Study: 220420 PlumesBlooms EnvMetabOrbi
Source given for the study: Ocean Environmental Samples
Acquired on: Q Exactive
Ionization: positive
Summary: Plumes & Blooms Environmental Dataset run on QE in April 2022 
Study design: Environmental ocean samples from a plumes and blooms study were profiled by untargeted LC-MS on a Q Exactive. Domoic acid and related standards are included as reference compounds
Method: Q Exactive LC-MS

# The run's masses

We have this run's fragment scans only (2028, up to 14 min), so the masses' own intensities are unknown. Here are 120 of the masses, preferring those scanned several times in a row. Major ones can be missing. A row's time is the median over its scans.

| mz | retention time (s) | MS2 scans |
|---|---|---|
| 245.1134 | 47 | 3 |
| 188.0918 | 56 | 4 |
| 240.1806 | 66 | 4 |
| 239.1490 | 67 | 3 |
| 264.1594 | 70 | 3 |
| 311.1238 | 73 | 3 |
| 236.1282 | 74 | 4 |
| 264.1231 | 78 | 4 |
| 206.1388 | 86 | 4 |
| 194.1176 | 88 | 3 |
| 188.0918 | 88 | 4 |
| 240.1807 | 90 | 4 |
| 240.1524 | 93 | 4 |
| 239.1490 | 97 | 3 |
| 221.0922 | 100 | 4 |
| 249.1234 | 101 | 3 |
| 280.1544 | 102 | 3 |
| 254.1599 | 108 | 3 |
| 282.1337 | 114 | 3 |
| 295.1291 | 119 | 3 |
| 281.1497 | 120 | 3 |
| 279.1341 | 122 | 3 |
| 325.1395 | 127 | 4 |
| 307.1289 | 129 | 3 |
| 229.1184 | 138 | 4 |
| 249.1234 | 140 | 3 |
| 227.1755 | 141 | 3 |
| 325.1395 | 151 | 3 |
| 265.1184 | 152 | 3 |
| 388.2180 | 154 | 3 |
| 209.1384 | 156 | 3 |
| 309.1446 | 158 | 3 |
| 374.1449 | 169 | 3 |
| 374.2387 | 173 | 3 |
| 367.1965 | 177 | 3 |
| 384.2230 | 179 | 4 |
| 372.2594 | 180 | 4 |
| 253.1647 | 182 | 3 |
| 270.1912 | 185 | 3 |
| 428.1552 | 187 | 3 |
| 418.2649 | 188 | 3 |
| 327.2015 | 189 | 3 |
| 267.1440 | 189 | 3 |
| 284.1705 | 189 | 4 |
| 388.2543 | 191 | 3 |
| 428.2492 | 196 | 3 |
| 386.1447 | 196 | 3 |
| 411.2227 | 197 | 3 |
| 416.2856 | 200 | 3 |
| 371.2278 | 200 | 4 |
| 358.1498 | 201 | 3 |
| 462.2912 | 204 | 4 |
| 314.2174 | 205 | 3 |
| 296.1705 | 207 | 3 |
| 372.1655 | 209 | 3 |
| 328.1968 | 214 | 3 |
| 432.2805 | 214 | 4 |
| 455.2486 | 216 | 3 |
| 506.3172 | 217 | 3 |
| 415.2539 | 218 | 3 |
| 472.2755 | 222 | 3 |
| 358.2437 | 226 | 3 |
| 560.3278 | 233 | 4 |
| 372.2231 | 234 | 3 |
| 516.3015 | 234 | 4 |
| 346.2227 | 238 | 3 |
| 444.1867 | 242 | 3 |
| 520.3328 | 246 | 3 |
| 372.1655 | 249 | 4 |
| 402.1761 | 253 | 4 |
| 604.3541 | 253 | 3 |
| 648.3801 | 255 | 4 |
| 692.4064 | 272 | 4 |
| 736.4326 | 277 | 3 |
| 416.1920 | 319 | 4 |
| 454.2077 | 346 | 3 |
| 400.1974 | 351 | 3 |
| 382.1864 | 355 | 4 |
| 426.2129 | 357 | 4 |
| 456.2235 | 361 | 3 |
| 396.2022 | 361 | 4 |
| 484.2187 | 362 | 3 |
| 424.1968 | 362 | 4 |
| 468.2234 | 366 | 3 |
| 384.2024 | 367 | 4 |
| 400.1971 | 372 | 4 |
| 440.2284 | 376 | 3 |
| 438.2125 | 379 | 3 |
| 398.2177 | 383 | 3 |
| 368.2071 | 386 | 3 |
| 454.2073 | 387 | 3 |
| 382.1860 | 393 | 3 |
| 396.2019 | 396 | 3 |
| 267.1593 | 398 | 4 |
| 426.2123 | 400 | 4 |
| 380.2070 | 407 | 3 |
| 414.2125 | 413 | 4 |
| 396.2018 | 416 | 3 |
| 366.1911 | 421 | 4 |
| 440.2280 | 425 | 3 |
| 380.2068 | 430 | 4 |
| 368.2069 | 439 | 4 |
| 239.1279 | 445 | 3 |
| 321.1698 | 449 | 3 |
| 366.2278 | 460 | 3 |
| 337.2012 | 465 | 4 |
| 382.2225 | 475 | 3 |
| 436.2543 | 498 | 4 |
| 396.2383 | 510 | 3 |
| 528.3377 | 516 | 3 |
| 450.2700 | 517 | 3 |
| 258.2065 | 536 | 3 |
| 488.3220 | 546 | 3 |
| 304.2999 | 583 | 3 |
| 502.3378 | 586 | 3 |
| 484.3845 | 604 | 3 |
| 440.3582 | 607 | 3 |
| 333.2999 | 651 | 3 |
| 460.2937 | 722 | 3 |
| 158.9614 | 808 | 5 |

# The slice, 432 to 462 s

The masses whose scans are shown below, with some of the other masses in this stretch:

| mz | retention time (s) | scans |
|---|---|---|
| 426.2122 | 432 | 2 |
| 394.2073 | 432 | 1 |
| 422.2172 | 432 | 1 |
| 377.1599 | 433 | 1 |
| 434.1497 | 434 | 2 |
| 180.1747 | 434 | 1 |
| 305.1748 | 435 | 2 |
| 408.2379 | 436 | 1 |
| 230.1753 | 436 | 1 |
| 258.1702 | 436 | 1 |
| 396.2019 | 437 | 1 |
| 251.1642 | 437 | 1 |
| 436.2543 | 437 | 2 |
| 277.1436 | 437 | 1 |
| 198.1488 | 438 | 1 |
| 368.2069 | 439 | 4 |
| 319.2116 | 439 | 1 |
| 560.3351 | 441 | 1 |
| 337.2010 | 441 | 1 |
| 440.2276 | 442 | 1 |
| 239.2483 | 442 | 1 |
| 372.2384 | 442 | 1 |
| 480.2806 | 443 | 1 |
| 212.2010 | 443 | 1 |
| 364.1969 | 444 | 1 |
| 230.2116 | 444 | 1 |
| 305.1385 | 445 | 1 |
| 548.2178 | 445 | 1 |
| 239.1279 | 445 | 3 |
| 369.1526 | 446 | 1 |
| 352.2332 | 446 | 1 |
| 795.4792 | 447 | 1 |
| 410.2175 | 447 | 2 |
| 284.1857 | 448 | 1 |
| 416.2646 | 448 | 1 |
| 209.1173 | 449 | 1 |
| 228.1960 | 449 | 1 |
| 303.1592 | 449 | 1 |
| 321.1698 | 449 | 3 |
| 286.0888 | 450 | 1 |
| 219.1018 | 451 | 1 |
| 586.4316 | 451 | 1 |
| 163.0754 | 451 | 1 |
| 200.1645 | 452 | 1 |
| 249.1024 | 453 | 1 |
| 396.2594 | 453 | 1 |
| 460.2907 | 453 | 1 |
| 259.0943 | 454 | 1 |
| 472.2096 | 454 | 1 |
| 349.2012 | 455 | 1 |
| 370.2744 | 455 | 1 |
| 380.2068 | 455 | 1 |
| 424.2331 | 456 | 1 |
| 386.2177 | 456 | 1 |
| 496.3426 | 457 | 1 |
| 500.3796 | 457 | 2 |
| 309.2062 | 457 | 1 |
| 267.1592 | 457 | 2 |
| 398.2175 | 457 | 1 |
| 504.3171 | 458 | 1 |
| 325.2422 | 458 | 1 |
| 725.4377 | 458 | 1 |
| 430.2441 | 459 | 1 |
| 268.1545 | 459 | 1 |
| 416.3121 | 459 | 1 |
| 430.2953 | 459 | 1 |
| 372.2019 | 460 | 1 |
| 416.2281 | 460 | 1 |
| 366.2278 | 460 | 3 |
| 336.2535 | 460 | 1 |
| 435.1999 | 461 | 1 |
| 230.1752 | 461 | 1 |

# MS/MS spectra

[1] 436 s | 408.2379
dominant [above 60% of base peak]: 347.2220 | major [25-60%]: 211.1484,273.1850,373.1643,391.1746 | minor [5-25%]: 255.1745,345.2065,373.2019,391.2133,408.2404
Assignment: C22H34NO6+; most likely C22H30O6 as [M+NH4]+. No structure assigned.
Assigned peaks: 211.1484 = C16H19+ loss of C6H15NO6; 255.1745 = C18H23O+ loss of C4H11NO5; 273.1850 = C18H25O2+ loss of C4H9NO4; 345.2065 = C21H29O4+ loss of CH5NO2; 347.2220 = C21H31O4+ loss of CH3NO2; 373.2019 = C22H29O5+ loss of H2O + NH3; 408.2404 = precursor

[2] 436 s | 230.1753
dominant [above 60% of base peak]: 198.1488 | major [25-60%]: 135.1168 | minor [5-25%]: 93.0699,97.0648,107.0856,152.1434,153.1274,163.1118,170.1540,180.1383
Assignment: C12H24NO3+; most likely C12H23NO3 as [M+H]+. No structure assigned.
Assigned peaks: 93.0699 = C7H9+; 97.0648 = C6H9O+ loss of C6H15NO2; 107.0856 = C8H11+; 135.1168 = C10H15+; 152.1434 = C10H18N+ loss of C2H6O3; 153.1274 = C10H17O+ loss of C2H7NO2; 163.1118 = C11H15O+; 170.1540 = C10H20NO+ loss of C2H4O2; 180.1383 = C11H18NO+; 198.1488 = C11H20NO2+ loss of CH4O

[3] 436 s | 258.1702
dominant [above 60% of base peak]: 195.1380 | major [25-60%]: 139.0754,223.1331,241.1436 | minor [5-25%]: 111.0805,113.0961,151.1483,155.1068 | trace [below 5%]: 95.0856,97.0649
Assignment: The ion is C13H24NO4+.
Assigned peaks: 95.0856 = C7H11+ loss of C6H13NO4; 97.0649 = C6H9O+ loss of C7H15NO3; 111.0805 = C7H11O+ loss of C6H13NO3; 113.0961 = C7H13O+ loss of C6H11NO3; 139.0754 = C8H11O2+ loss of C5H13NO2; 151.1483 = C11H19+ loss of C2H5NO4; 155.1068 = C9H15O2+ loss of C4H9NO2; 195.1380 = C12H19O2+ loss of CH5NO2; 223.1331 = C13H19O3+ loss of H2O + NH3; 241.1436 = C13H21O4+ loss of NH3

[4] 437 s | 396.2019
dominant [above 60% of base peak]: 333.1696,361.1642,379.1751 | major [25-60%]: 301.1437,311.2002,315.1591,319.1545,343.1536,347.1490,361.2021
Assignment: C20H30NO7+; most likely C20H26O7 as [M+NH4]+. No structure assigned.
Assigned peaks: 301.1437 = C18H21O4+; 315.1591 = C19H23O4+; 319.1545 = C18H23O5+ loss of C2H7NO2; 333.1696 = C19H25O5+ loss of CH5NO2; 343.1536 = C20H23O5+ loss of 2 H2O + NH3; 347.1490 = C19H23O6+; 361.1642 = C20H25O6+ loss of H2O + NH3; 379.1751 = C20H27O7+ loss of NH3

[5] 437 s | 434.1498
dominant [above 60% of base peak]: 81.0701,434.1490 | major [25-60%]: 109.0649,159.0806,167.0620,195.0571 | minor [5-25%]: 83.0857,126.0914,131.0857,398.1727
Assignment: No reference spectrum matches. No formula scored well. Mass differences fit HCl to 398.1727. Small ions: 131.0857 C10H11+, 126.0914 C7H12NO+, 109.0649 C7H9O+, 83.0857 C6H11+, 81.0701 C6H9+.

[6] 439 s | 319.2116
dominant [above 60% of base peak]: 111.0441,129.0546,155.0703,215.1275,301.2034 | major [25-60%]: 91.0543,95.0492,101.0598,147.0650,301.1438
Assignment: C16H31O6+; most likely C16H30O6 as [M+H]+. No structure assigned.
Assigned peaks: 91.0543 = C7H7+; 95.0492 = C6H7O+; 101.0598 = C5H9O2+; 111.0441 = C6H7O2+; 129.0546 = C6H9O3+ loss of C10H22O3; 147.0650 = C6H11O4+ loss of C10H20O2; 155.0703 = C8H11O3+; 215.1275 = C11H19O4+ loss of C5H12O2
Structure candidates for C16H30O6 [M+H]+, most likely first: bis(3-hydroxy-2,2-dimethylpropyl) hexanedioate, CC(C)(CO)COC(=O)CCCCC(=O)OCC(C)(C)CO: 15%; bis(5-hydroxypentyl) hexanedioate, O=C(CCCCC(=O)OCCCCCO)OCCCCCO: 8%; bis(2-hydroxypentyl) hexanedioate, CCCC(O)COC(=O)CCCCC(=O)OCC(O)CCC: 5%; other: 72%

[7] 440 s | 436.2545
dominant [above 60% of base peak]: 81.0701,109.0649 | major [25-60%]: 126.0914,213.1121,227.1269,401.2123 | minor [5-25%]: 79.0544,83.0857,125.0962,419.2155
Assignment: Best ion formula, uncertain: C20H38NO9+.
Assigned peaks: 79.0544 = C6H7+; 81.0701 = C6H9+; 83.0857 = C6H11+; 109.0649 = C7H9O+; 125.0962 = C8H13O+; 126.0914 = C7H12NO+; 213.1121 = C11H17O4+

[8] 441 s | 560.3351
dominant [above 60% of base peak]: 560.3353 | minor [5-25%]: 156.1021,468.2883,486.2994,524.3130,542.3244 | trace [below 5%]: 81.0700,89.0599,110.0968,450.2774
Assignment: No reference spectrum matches. Ranked ion formulas (unconfirmed): C28H51NO8P+ 0.88. Top candidate: [M+H]+ of C28H50NO8P. Under C28H51NO8P+: fragment formulas: 542.3244 C28H49NO7P+, 524.3130 C28H47NO6P+, 486.2994 C25H45NO6P+, 468.2883 C25H43NO5P+, 450.2774 C25H41NO4P+, 156.1021 C8H14NO2+, 110.0968 C7H12N+, 81.0700 C6H9+. Mass differences fit H2O to 542.3244.

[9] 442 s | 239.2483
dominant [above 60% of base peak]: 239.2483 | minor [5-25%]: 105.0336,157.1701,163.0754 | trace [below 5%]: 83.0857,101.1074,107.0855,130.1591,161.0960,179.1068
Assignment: Best ion formula, uncertain: C15H31N2+. This spectrum alone may not be enough to confirm it.

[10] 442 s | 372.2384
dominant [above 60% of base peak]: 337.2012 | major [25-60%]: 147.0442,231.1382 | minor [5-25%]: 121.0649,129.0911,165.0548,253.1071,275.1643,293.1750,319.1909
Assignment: C19H34NO6+; most likely C19H30O6 as [M+NH4]+. No structure assigned. Likely class: Organooxygen compounds.
Assigned peaks: 121.0649 = C8H9O+; 129.0911 = C7H13O2+; 147.0442 = C9H7O2+; 165.0548 = C9H9O3+; 275.1643 = C17H23O3+; 293.1750 = C17H25O4+; 319.1909 = C19H27O4+ loss of 2 H2O + NH3; 337.2012 = C19H29O5+ loss of H2O + NH3

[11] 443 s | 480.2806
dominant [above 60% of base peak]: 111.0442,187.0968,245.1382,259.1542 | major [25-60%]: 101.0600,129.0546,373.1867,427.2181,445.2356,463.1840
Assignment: C22H42NO10+; most likely C22H38O10 as [M+NH4]+. No structure assigned.
Assigned peaks: 101.0600 = C5H9O2+; 111.0442 = C6H7O2+; 129.0546 = C6H9O3+; 187.0968 = C9H15O4+; 245.1382 = C12H21O5+; 259.1542 = C13H23O5+

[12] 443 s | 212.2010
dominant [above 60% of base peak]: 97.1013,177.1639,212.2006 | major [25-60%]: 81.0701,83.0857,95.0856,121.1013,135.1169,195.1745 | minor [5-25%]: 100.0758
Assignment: The ion is C13H26NO+.
Assigned peaks: 81.0701 = C6H9+ loss of C7H17NO; 83.0857 = C6H11+ loss of C7H15NO; 95.0856 = C7H11+ loss of C6H15NO; 97.1013 = C7H13+ loss of C6H13NO; 100.0758 = C5H10NO+ loss of C8H16; 135.1169 = C10H15+; 177.1639 = C13H21+ loss of H2O + NH3; 195.1745 = C13H23O+ loss of NH3; 212.2006 = precursor

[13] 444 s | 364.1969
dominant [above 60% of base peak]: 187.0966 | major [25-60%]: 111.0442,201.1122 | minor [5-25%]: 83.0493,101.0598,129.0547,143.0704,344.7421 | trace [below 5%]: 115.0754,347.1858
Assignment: C16H30NO8+; most likely C16H26O8 as [M+NH4]+. No structure assigned. Likely class: Carboxylic acids and derivatives.
Assigned peaks: 83.0493 = C5H7O+; 101.0598 = C5H9O2+; 111.0442 = C6H7O2+; 115.0754 = C6H11O2+; 129.0547 = C6H9O3+; 143.0704 = C7H11O3+; 187.0966 = C9H15O4+ loss of C7H15NO4; 201.1122 = C10H17O4+ loss of C6H13NO4

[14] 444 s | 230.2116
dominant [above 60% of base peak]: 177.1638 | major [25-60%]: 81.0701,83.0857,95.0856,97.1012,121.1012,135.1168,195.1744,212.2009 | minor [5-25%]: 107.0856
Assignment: The ion is C13H28NO2+. Likely class: Fatty Acyls.
Assigned peaks: 81.0701 = C6H9+; 83.0857 = C6H11+ loss of C7H17NO2; 95.0856 = C7H11+; 97.1012 = C7H13+ loss of C6H15NO2; 107.0856 = C8H11+; 121.1012 = C9H13+; 135.1168 = C10H15+; 177.1638 = C13H21+ loss of 2 H2O + NH3; 195.1744 = C13H23O+ loss of H2O + NH3; 212.2009 = C13H26NO+ loss of H2O

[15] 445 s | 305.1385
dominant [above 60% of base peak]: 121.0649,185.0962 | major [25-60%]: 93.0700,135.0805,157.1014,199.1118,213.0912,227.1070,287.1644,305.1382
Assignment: The ion is C17H21O5+.
Assigned peaks: 93.0700 = C7H9+; 121.0649 = C8H9O+ loss of C9H12O4; 135.0805 = C9H11O+ loss of C8H10O4; 157.1014 = C12H13+ loss of C5H8O5; 185.0962 = C13H13O+ loss of C4H8O4; 199.1118 = C14H15O+ loss of C3H6O4; 213.0912 = C14H13O2+ loss of C3H8O3; 227.1070 = C15H15O2+ loss of C2H6O3; 305.1382 = precursor

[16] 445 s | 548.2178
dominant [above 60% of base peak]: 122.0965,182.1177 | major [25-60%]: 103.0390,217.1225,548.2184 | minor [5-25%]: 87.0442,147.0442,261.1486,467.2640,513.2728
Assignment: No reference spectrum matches. Ranked ion formulas (unconfirmed): C24H40NO9P2+ 0.45; C33H30N3O5+ 0.24; C20H38NO16+ 0.24. Small ions: 122.0965 C8H12N+, 103.0390 C4H7O3+, 87.0442 C4H7O2+.

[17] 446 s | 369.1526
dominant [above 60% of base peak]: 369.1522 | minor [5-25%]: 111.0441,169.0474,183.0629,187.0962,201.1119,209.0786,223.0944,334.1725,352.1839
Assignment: Comes out with scan 13, and together they fit one molecule, C16H26O8, as [M+NH4]+ there and [M+Na]+ here. The ion is then C16H26NaO8+.
Assigned peaks: 111.0441 = C6H7O2+; 169.0474 = C6H10NaO4+; 183.0629 = C7H12NaO4+ loss of C9H14O4; 187.0962 = C9H15O4+ loss of C7H11NaO4; 201.1119 = C10H17O4+ loss of C6H9NaO4; 209.0786 = C9H14NaO4+ loss of C7H12O4; 223.0944 = C10H16NaO4+ loss of C6H10O4; 369.1522 = precursor

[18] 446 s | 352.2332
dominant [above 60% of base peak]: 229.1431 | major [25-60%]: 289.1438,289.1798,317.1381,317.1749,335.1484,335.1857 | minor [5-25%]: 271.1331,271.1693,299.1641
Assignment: The ion is C16H34NO7+. Some main peaks are unassigned, so the spectrum may be mixed.

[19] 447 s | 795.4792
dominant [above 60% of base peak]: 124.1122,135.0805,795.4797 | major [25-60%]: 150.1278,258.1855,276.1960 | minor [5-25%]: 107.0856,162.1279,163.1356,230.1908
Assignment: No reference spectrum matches. No formula scored well. Small ions: 162.1279 C11H16N+, 150.1278 C10H16N+, 135.0805 C9H11O+, 124.1122 C8H14N+, 107.0856 C8H11+.

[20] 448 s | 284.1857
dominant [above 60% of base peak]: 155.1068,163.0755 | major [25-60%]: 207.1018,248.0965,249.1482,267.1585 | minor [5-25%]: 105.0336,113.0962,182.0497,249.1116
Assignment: C15H26NO4+; most likely C15H22O4 as [M+NH4]+. No structure assigned.
Assigned peaks: 105.0336 = C7H5O+; 113.0962 = C7H13O+ loss of C8H13NO3; 155.1068 = C9H15O2+ loss of C6H11NO2; 207.1018 = C12H15O3+; 249.1482 = C15H21O3+ loss of H2O + NH3; 267.1585 = C15H23O4+ loss of NH3

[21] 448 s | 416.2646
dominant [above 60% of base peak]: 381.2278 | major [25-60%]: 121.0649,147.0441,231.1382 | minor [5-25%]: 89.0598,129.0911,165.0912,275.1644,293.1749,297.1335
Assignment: C21H38NO7+; most likely C21H34O7 as [M+NH4]+. No structure assigned. Likely class: Organooxygen compounds.
Assigned peaks: 89.0598 = C4H9O2+; 121.0649 = C8H9O+; 129.0911 = C7H13O2+; 147.0441 = C9H7O2+; 165.0912 = C10H13O2+; 381.2278 = C21H33O6+ loss of H2O + NH3

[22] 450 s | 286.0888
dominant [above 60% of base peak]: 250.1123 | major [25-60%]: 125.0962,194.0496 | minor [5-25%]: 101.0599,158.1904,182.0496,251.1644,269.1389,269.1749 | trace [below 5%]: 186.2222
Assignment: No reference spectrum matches. No formula scored well. Mass differences fit HCl to 250.1123. Small ions: 101.0599 C5H9O2+.

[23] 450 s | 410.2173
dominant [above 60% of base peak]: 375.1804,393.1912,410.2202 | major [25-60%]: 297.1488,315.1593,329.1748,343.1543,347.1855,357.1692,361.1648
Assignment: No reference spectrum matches. Ranked ion formulas (unconfirmed): C21H32NO7+ 0.81. Top candidate: [M+NH4]+ of C21H28O7. Under C21H32NO7+: assigned product ions: 393.1912 C21H29O7+, 375.1804 C21H27O6+, 361.1648 C20H25O6+, 357.1692 C21H25O5+, 347.1855 C20H27O5+, 343.1543 C20H23O5+, 329.1748 C20H25O4+, 315.1593 C19H23O4+, 297.1488 C19H21O3+. Mass differences fit NH3 to 393.1912, H2O + NH3 to 375.1804.

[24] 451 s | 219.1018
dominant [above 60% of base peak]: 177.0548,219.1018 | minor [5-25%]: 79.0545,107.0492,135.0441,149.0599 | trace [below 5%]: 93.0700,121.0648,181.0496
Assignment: The ion is C13H15O3+.
Assigned peaks: 79.0545 = C6H7+ loss of C7H8O3; 107.0492 = C7H7O+ loss of C6H8O2; 121.0648 = C8H9O+ loss of C5H6O2; 135.0441 = C8H7O2+ loss of C5H8O; 149.0599 = C9H9O2+ loss of C4H6O; 177.0548 = C10H9O3+ loss of C3H6; 219.1018 = precursor

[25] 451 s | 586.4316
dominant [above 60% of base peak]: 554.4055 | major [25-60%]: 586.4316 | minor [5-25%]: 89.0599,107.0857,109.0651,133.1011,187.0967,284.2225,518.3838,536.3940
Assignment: C32H60NO8+; most likely C32H59NO8 as [M+H]+. No structure assigned.
Assigned peaks: 107.0857 = C8H11+; 109.0651 = C7H9O+; 133.1011 = C10H13+; 187.0967 = C9H15O4+; 284.2225 = C16H30NO3+; 518.3838 = C31H52NO5+; 536.3940 = C31H54NO6+; 554.4055 = C31H56NO7+ loss of CH4O; 586.4316 = precursor

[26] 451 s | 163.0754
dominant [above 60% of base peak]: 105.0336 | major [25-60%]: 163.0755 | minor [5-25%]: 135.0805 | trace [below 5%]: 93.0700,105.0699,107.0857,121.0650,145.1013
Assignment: The ion is C10H11O2+.
Assigned peaks: 93.0700 = C7H9+ loss of C3H2O2; 105.0336 = C7H5O+ loss of C3H6O; 105.0699 = C8H9+ loss of C2H2O2; 107.0857 = C8H11+ loss of C2O2; 121.0650 = C8H9O+ loss of C2H2O; 135.0805 = C9H11O+ loss of CO; 163.0755 = precursor

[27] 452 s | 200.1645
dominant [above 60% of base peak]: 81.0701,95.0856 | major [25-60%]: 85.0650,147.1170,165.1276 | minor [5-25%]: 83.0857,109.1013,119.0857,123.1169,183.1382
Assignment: The ion is C11H22NO2+.
Assigned peaks: 81.0701 = C6H9+ loss of C5H13NO2; 83.0857 = C6H11+ loss of C5H11NO2; 85.0650 = C5H9O+ loss of C6H13NO; 95.0856 = C7H11+ loss of C4H11NO2; 109.1013 = C8H13+ loss of C3H9NO2; 119.0857 = C9H11+; 123.1169 = C9H15+ loss of C2H7NO2; 147.1170 = C11H15+ loss of 2 H2O + NH3; 165.1276 = C11H17O+ loss of H2O + NH3; 183.1382 = C11H19O2+ loss of NH3

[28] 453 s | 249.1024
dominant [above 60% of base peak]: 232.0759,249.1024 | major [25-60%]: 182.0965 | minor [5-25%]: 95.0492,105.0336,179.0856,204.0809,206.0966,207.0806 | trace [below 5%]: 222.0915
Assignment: Tentatively 2-cyano-3,3-diphenylprop-2-enamide, N#CC(C(N)=O)=C(c1ccccc1)c1ccccc1 (C16H12N2O, [M+H]+).
Assigned peaks: 95.0492 = C6H7O+ loss of C10H6N2; 105.0336 = C7H5O+ loss of C9H8N2; 179.0856 = C14H11+ loss of C2H2N2O; 182.0965 = C13H12N+ loss of C3HNO; 204.0809 = C15H10N+ loss of CH3NO; 206.0966 = C15H12N+ loss of HNCO; 207.0806 = C15H11O+ loss of CH2N2; 232.0759 = C16H10NO+ loss of NH3; 249.1024 = precursor
Structure candidates for C16H12N2O [M+H]+, most likely first: 2-cyano-3,3-diphenylprop-2-enamide, N#CC(C(N)=O)=C(c1ccccc1)c1ccccc1: 52%; 5-imino-3,4-diphenylpyrrol-2-one, N=C1NC(=O)C(c2ccccc2)=C1c1ccccc1: 3%; other: 45%

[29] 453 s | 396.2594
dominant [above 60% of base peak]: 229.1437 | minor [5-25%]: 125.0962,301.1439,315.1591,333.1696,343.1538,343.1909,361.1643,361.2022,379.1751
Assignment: The ion is C18H38NO8+. Some main peaks are unassigned, so the spectrum may be mixed.

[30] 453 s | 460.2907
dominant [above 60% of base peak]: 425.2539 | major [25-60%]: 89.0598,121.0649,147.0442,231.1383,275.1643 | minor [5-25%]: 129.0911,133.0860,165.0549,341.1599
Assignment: C23H42NO8+; most likely C23H38O8 as [M+NH4]+. No structure assigned. Likely class: Organooxygen compounds.
Assigned peaks: 89.0598 = C4H9O2+; 121.0649 = C8H9O+; 129.0911 = C7H13O2+; 133.0860 = C6H13O3+; 147.0442 = C9H7O2+; 165.0549 = C9H9O3+; 231.1383 = C15H19O2+; 425.2539 = C23H37O7+ loss of H2O + NH3

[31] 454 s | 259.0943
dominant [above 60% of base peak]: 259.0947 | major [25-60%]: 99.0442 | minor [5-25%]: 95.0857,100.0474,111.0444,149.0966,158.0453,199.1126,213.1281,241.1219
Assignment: C13H16NaO4+; most likely C13H16O4 as [M+Na]+. No structure assigned. Another ion of the same compound would help confirm this.
Assigned peaks: 95.0857 = C7H11+ loss of C6H5NaO4; 99.0442 = C5H7O2+ loss of C8H9NaO2; 111.0444 = C6H7O2+ loss of C7H9NaO2; 149.0966 = C10H13O+ loss of C3H3NaO3; 259.0947 = precursor

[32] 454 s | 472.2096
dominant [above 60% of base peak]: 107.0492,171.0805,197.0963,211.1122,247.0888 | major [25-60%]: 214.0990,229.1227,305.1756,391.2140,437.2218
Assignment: Best ion formula, uncertain: C23H35ClNO7+.
Assigned peaks: 107.0492 = C7H7O+; 171.0805 = C12H11O+; 197.0963 = C14H13O+; 211.1122 = C15H15O+; 214.0990 = C11H17ClNO+; 229.1227 = C15H17O2+; 247.0888 = C15H16ClO+; 305.1756 = C18H25O4+ loss of C5H10ClNO3

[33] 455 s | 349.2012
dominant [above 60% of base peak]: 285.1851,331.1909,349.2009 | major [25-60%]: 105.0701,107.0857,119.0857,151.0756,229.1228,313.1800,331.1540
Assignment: The ion is C20H29O5+.
Assigned peaks: 105.0701 = C8H9+; 107.0857 = C8H11+; 119.0857 = C9H11+; 151.0756 = C9H11O2+ loss of C11H18O3; 229.1228 = C15H17O2+ loss of C5H12O3; 285.1851 = C19H25O2+ loss of CH2O2 + H2O; 313.1800 = C20H25O3+ loss of 2 H2O; 331.1909 = C20H27O4+ loss of H2O; 349.2009 = precursor

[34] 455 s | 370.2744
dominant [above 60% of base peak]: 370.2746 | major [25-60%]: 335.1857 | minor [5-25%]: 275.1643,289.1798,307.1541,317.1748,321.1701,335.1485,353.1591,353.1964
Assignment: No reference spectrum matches. No formula scored well.

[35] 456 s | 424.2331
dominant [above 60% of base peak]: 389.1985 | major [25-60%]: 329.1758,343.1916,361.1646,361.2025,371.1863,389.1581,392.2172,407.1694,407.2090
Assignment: C22H34NO7+; most likely C22H30O7 as [M+NH4]+. No structure assigned.
Assigned peaks: 329.1758 = C20H25O4+; 343.1916 = C21H27O4+; 361.1646 = C20H25O6+; 371.1863 = C22H27O5+ loss of 2 H2O + NH3

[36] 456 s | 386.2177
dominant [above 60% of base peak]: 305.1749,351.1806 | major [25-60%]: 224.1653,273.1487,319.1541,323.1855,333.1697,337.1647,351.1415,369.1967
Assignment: The ion is C19H32NO7+.
Assigned peaks: 224.1653 = C13H22NO2+ loss of C6H10O5; 273.1487 = C17H21O3+; 305.1749 = C18H25O4+; 319.1541 = C18H23O5+; 323.1855 = C18H27O5+ loss of CH5NO2; 333.1697 = C19H25O5+ loss of 2 H2O + NH3; 337.1647 = C18H25O6+; 351.1806 = C19H27O6+ loss of H2O + NH3

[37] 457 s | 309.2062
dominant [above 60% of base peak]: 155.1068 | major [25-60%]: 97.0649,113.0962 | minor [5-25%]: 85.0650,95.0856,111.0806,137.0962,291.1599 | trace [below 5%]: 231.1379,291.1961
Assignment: The ion is C18H29O4+.
Assigned peaks: 85.0650 = C5H9O+; 95.0856 = C7H11+; 97.0649 = C6H9O+; 111.0806 = C7H11O+ loss of C11H18O3; 113.0962 = C7H13O+ loss of C11H16O3; 137.0962 = C9H13O+ loss of C9H16O3; 155.1068 = C9H15O2+ loss of C9H14O2; 231.1379 = C15H19O2+; 291.1961 = C18H27O3+ loss of H2O

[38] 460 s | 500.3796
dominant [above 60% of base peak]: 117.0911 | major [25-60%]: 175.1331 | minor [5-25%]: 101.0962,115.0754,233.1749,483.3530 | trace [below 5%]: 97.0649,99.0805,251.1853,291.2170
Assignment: Likely PPG (8), CC(O)COC(C)COC(C)COC(C)COC(C)COC(C)COC(C)COC(C)CO (C24H50O9, [M+NH4]+). Likely class: Organooxygen compounds.
Assigned peaks: 97.0649 = C6H9O+; 99.0805 = C6H11O+; 101.0962 = C6H13O+; 115.0754 = C6H11O2+; 117.0911 = C6H13O2+; 175.1331 = C9H19O3+; 233.1749 = C12H25O4+; 483.3530 = C24H51O9+ loss of NH3
Structure candidates for C24H50O9 [M+NH4]+, most likely first: PPG (8), CC(O)COC(C)COC(C)COC(C)COC(C)COC(C)COC(C)COC(C)CO: 76%; OCCCOCCCOCCCOCCCOCCCOCCCOCCCOCCCO: 5%; CC(O)COC(C)COC(C)COC(C)COCC(C)OCC(C)OCC(C)OCC(C)O: 4%; other: 15%

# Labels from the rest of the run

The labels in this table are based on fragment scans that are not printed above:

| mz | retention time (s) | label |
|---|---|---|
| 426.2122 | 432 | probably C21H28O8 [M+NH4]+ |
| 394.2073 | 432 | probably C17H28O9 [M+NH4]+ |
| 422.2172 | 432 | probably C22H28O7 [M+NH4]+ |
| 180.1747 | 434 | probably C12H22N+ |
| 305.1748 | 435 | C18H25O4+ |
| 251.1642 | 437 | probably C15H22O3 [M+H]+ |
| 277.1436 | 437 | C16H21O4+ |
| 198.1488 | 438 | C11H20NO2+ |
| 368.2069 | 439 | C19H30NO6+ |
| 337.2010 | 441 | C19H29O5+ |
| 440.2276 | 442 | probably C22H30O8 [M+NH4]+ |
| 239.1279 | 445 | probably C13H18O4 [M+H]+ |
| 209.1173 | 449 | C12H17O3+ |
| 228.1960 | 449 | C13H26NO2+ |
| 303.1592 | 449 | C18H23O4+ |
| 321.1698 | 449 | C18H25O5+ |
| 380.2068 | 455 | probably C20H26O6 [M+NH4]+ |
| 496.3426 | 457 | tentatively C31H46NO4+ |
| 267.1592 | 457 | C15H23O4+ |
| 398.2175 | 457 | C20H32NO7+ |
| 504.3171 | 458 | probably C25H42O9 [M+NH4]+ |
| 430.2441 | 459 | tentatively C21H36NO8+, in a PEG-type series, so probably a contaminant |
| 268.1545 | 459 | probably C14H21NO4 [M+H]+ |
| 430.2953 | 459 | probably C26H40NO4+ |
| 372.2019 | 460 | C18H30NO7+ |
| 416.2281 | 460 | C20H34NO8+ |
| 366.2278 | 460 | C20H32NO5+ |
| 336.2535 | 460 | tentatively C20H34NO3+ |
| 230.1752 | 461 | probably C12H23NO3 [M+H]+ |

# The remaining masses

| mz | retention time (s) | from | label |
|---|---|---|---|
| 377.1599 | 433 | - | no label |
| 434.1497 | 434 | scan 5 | no label |
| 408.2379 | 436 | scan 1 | probably C22H30O6 [M+NH4]+ |
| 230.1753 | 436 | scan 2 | probably C12H23NO3 [M+H]+ |
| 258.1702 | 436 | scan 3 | C13H24NO4+ |
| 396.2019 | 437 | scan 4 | probably C20H26O7 [M+NH4]+ |
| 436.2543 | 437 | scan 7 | tentatively C20H38NO9+ |
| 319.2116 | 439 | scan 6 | probably C16H30O6 [M+H]+ |
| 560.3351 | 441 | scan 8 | no label |
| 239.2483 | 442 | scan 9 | tentatively C15H31N2+ |
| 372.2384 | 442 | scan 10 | probably C19H30O6 [M+NH4]+ |
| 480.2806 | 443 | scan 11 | probably C22H38O10 [M+NH4]+ |
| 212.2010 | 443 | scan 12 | C13H26NO+ |
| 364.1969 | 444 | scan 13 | probably C16H26O8 [M+NH4]+ |
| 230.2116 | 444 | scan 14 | C13H28NO2+ |
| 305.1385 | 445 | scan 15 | C17H21O5+ |
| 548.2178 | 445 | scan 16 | no label |
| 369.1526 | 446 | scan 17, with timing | probably [M+Na]+ of the molecule that gives 364.1969 (C16H26O8) |
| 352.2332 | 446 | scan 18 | probably C16H34NO7+ (the spectrum may be mixed) |
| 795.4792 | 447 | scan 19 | no label |
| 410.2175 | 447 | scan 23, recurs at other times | no label (perhaps background, or a peak's tail) |
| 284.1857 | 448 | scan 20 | probably C15H22O4 [M+NH4]+ |
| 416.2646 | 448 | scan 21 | probably C21H34O7 [M+NH4]+ |
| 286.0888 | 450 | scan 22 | no label |
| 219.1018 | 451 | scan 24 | C13H15O3+ |
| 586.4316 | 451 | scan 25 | probably C32H59NO8 [M+H]+ |
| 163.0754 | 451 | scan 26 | C10H11O2+ |
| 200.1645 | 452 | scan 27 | C11H22NO2+ |
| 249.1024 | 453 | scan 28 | tentatively 2-cyano-3,3-diphenylprop-2-enamide, C16H12N2O [M+H]+ |
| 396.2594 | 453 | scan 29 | probably C18H38NO8+ (the spectrum may be mixed) |
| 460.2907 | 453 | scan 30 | probably C23H38O8 [M+NH4]+ |
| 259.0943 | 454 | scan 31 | probably C13H16O4 [M+Na]+ |
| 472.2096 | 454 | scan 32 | tentatively C23H35ClNO7+ |
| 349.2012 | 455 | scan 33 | C20H29O5+ |
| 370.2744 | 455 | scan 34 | no label |
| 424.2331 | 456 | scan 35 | probably C22H30O7 [M+NH4]+ |
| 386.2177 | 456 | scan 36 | C19H32NO7+, in a PEG-type series, so probably a contaminant |
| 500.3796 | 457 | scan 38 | likely PPG (8), C24H50O9 [M+NH4]+, usually a lab contaminant |
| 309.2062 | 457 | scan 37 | C18H29O4+ |
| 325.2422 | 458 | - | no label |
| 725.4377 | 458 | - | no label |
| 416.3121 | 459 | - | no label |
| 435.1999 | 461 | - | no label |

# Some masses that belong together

- At 444 s, 2 masses probably come from one molecule, C16H26O8: 364.1969 [M+NH4]+ and 369.1526 [M+Na]+.